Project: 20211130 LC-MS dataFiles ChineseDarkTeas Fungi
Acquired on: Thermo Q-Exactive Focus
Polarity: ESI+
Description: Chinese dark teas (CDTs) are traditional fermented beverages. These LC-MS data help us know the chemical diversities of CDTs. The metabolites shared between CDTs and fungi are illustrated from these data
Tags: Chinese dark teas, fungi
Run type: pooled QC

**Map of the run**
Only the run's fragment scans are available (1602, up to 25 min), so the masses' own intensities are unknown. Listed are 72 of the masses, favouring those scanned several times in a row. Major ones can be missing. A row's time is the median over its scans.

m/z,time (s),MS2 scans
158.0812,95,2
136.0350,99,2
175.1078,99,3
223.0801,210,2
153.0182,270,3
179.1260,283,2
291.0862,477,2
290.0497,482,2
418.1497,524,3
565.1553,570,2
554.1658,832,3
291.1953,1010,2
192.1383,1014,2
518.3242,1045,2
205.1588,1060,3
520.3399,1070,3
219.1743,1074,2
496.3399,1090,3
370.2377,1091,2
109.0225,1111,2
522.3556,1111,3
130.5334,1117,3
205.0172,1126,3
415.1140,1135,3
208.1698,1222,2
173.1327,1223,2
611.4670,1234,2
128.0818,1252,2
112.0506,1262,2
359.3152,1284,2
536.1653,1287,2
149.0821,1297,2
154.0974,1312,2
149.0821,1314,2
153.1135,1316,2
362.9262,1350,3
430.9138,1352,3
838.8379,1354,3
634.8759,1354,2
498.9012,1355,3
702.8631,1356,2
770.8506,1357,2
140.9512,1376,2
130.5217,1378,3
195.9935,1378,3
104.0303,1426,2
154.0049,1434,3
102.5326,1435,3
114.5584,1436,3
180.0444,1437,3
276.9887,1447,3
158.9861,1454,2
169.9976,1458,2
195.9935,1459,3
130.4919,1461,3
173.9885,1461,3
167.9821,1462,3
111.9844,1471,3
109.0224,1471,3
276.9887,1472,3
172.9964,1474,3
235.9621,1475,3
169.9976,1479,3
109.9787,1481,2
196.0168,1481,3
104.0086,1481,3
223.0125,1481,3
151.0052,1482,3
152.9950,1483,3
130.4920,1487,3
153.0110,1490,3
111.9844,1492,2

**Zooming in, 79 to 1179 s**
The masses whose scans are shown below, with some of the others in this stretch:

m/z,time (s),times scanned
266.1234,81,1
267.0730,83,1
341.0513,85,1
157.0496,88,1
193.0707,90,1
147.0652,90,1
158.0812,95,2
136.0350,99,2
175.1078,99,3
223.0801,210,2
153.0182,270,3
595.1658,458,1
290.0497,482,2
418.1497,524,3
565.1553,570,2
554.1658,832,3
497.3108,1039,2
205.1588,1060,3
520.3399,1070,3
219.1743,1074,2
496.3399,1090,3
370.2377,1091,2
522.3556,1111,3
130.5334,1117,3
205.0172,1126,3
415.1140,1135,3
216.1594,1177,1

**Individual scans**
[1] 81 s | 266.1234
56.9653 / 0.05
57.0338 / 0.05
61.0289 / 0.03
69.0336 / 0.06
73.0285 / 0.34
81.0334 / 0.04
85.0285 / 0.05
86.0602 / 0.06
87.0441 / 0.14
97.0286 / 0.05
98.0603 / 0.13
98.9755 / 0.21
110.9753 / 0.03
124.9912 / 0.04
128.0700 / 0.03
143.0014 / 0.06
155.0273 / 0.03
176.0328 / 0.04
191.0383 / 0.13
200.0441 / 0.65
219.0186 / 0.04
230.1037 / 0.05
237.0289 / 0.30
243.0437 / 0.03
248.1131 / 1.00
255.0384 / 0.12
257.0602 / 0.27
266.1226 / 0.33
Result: Ion C10H20NO7+, likely [M+H]+ of C10H19NO7; structure open.

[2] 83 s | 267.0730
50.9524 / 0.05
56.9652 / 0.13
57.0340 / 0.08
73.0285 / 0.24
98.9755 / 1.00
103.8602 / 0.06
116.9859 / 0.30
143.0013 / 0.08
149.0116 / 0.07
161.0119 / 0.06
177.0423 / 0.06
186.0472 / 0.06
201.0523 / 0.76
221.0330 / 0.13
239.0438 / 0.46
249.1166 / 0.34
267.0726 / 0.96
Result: Low-mass fragments fit 73.0285 C3H5O2+, 57.0340 C3H5O+. No formula scored well. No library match.

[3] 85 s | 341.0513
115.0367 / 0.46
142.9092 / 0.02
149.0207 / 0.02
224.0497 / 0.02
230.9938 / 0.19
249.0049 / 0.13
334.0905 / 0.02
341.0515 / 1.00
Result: [M+Na]+ of C9H18O10S; a weak lead is O=S(=O)(O)CC1OC(OCC(O)CO)C(O)C(O)C1O or something close to it. (p = 0.70).
Peak assignments: 115.0367: C3H8NaO3+; 249.0049: C6H10NaO7S+ (loss of C3H8O3); 341.0515: precursor

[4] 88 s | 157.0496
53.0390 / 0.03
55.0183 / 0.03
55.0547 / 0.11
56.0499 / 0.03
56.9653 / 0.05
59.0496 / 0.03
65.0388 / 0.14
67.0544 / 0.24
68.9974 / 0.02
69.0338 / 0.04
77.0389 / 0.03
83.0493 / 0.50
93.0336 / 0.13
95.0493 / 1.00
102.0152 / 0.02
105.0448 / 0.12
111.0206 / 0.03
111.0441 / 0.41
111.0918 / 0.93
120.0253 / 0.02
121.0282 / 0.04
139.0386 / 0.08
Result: Ion formula C7H9O4+; adduct and structure open. Possibly formed in the source. (p = 1.00).
Peak assignments: 55.0547: C4H7+ (loss of C3H2O4); 65.0388: C5H5+ (loss of C2H4O4); 67.0544: C5H7+ (loss of C2H2O4); 69.0338: C4H5O+ (loss of C3H4O3); 83.0493: C5H7O+ (loss of C2H2O3); 93.0336: C6H5O+ (loss of CH2O2 + H2O); 95.0493: C6H7O+ (loss of CH2O3); 111.0441: C6H7O2+ (loss of CH2O2); 121.0282: C7H5O2+ (loss of 2 H2O); 139.0386: C7H7O3+ (loss of H2O)

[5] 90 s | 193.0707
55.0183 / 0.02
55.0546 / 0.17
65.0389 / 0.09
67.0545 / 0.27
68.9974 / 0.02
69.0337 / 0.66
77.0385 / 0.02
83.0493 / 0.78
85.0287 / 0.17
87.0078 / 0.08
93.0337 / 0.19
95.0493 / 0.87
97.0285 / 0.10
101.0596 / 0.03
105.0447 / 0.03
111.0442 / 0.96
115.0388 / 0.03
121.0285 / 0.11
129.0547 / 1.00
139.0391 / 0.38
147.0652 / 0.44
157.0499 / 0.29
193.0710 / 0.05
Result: Putatively Quinic acid (C7H12O6, [M+H]+): O=C(O)C1(O)CC(O)C(O)C(O)C1.
Peak assignments: 55.0546: C4H7+ (loss of C3H6O6); 65.0389: C5H5+; 67.0545: C5H7+ (loss of C2H6O6); 68.9974: C3HO2+; 69.0337: C4H5O+ (loss of C3H8O5); 83.0493: C5H7O+ (loss of C2H6O5); 85.0287: C4H5O2+ (loss of C3H8O4); 87.0078: C3H3O3+ (loss of C4H10O3); 93.0337: C6H5O+; 95.0493: C6H7O+; 97.0285: C5H5O2+; 101.0596: C5H9O2+ (loss of C2H4O4); 111.0442: C6H7O2+; 115.0388: C5H7O3+ (loss of C2H6O3); 121.0285: C7H5O2+; 129.0547: C6H9O3+ (loss of CH2O2 + H2O); 139.0391: C7H7O3+ (loss of 3 H2O); 147.0652: C6H11O4+ (loss of CH2O2); 157.0499: C7H9O4+ (loss of 2 H2O); 193.0710: precursor

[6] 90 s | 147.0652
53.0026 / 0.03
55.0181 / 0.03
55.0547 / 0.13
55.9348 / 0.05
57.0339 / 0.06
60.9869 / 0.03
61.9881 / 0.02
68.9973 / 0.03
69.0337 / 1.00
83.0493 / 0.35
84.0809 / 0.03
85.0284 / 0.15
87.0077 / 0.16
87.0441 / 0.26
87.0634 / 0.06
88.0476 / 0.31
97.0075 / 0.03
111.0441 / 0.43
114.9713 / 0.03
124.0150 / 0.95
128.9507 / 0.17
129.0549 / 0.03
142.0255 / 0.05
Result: Ion formula C6H11O4+; adduct and structure open. Possibly formed in the source. (p = 1.00).
Peak assignments: 55.0547: C4H7+ (loss of C2H4O4); 57.0339: C3H5O+ (loss of C3H6O3); 69.0337: C4H5O+ (loss of C2H6O3); 83.0493: C5H7O+ (loss of CH2O2 + H2O); 85.0284: C4H5O2+ (loss of C2H6O2); 87.0077: C3H3O3+ (loss of C3H8O); 87.0441: C4H7O2+ (loss of C2H4O2); 111.0441: C6H7O2+ (loss of 2 H2O)

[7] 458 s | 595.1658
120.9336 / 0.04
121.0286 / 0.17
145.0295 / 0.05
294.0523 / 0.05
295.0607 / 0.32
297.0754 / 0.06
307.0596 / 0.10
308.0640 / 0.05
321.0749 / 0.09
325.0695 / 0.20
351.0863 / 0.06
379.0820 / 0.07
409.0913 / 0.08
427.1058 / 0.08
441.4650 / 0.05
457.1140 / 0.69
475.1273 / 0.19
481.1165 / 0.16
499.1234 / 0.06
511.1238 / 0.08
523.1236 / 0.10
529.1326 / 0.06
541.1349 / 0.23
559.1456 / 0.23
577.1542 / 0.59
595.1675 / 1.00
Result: Ion formula C27H31O15+; adduct and structure open. (p = 1.00).
Peak assignments: 121.0286: C7H5O2+; 145.0295: C9H5O2+; 295.0607: C17H11O5+; 297.0754: C17H13O5+; 307.0596: C18H11O5+; 351.0863: C20H15O6+; 457.1140: C23H21O10+ (loss of C4H10O5); 499.1234: C25H23O11+; 511.1238: C26H23O11+; 523.1236: C27H23O11+; 541.1349: C27H25O12+ (loss of 3 H2O); 559.1456: C27H27O13+ (loss of 2 H2O); 595.1675: precursor

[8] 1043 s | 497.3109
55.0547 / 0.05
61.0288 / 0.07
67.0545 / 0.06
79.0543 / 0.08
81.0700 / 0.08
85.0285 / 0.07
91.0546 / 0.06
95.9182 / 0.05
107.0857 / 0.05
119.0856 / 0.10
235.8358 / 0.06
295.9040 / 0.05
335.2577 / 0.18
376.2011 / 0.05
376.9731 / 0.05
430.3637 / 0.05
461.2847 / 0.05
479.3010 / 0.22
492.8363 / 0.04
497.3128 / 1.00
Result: Best ion formula, uncertain: C27H45O8+. (p = 0.78).
Peak assignments: 55.0547: C4H7+; 61.0288: C2H5O2+; 67.0545: C5H7+; 79.0543: C6H7+; 81.0700: C6H9+; 85.0285: C4H5O2+; 91.0546: C7H7+; 107.0857: C8H11+; 119.0856: C9H11+; 335.2577: C21H35O3+ (loss of C6H10O5); 479.3010: C27H43O7+ (loss of H2O); 497.3128: precursor

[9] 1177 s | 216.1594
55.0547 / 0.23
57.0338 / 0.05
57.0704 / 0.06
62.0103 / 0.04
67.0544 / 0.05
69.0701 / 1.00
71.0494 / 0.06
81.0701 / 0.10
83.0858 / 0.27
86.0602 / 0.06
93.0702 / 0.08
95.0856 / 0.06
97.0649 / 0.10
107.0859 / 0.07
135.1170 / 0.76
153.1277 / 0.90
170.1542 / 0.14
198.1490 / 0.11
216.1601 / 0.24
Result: Ion C11H22NO3+, likely [M+NH4]+ of C11H18O3; structure open. (p = 0.85).
Peak assignments: 55.0547: C4H7+ (loss of C7H15NO3); 57.0338: C3H5O+ (loss of C8H17NO2); 57.0704: C4H9+ (loss of C7H13NO3); 67.0544: C5H7+ (loss of C6H15NO3); 69.0701: C5H9+ (loss of C6H13NO3); 71.0494: C4H7O+ (loss of C7H15NO2); 81.0701: C6H9+ (loss of C5H13NO3); 83.0858: C6H11+ (loss of C5H11NO3); 93.0702: C7H9+; 95.0856: C7H11+ (loss of C4H11NO3); 97.0649: C6H9O+ (loss of C5H13NO2); 107.0859: C8H11+; 135.1170: C10H15+; 153.1277: C10H17O+ (loss of CH5NO2); 170.1542: C10H20NO+ (loss of CH2O2); 198.1490: C11H20NO2+ (loss of H2O); 216.1601: precursor

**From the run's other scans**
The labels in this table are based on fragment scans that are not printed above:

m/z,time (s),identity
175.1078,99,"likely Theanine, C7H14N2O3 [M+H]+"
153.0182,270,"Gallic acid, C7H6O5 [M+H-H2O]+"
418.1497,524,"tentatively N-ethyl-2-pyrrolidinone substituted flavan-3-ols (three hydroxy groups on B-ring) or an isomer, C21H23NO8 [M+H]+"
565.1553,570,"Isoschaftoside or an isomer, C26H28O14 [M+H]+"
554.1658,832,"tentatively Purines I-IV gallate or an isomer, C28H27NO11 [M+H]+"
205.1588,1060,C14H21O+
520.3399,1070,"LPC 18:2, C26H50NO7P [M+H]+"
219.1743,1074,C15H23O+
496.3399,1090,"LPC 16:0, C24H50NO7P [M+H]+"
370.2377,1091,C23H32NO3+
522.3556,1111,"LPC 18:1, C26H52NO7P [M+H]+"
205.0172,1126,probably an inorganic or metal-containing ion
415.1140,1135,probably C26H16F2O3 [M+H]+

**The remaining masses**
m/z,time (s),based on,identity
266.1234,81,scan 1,probably C10H19NO7 [M+H]+
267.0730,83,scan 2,unassigned
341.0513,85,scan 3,"tentatively O=S(=O)(O)CC1OC(OCC(O)CO)C(O)C(O)C1O or an isomer, C9H18O10S [M+Na]+"
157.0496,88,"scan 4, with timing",probably [M+H-2H2O]+ of the molecule that gives 193.0707 (putatively Quinic acid)
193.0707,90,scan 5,"putatively Quinic acid, C7H12O6 [M+H]+"
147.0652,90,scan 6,C6H11O4+
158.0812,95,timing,probably [M+H-NH3]+ of the molecule that gives 175.1078 (likely Theanine)
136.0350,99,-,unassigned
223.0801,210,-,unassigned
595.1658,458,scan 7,C27H31O15+
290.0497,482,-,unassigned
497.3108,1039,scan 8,tentatively C27H45O8+
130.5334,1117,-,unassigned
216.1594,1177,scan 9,probably C11H18O3 [M+NH4]+

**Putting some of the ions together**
- At 90 s, 2 masses probably come from one molecule, putatively Quinic acid (C7H12O6): 193.0707 [M+H]+ and 157.0496 [M+H-2H2O]+.
- At 99 s, 2 masses probably come from one molecule, likely Theanine (C7H14N2O3): 175.1078 [M+H]+ and 158.0812 [M+H-NH3]+.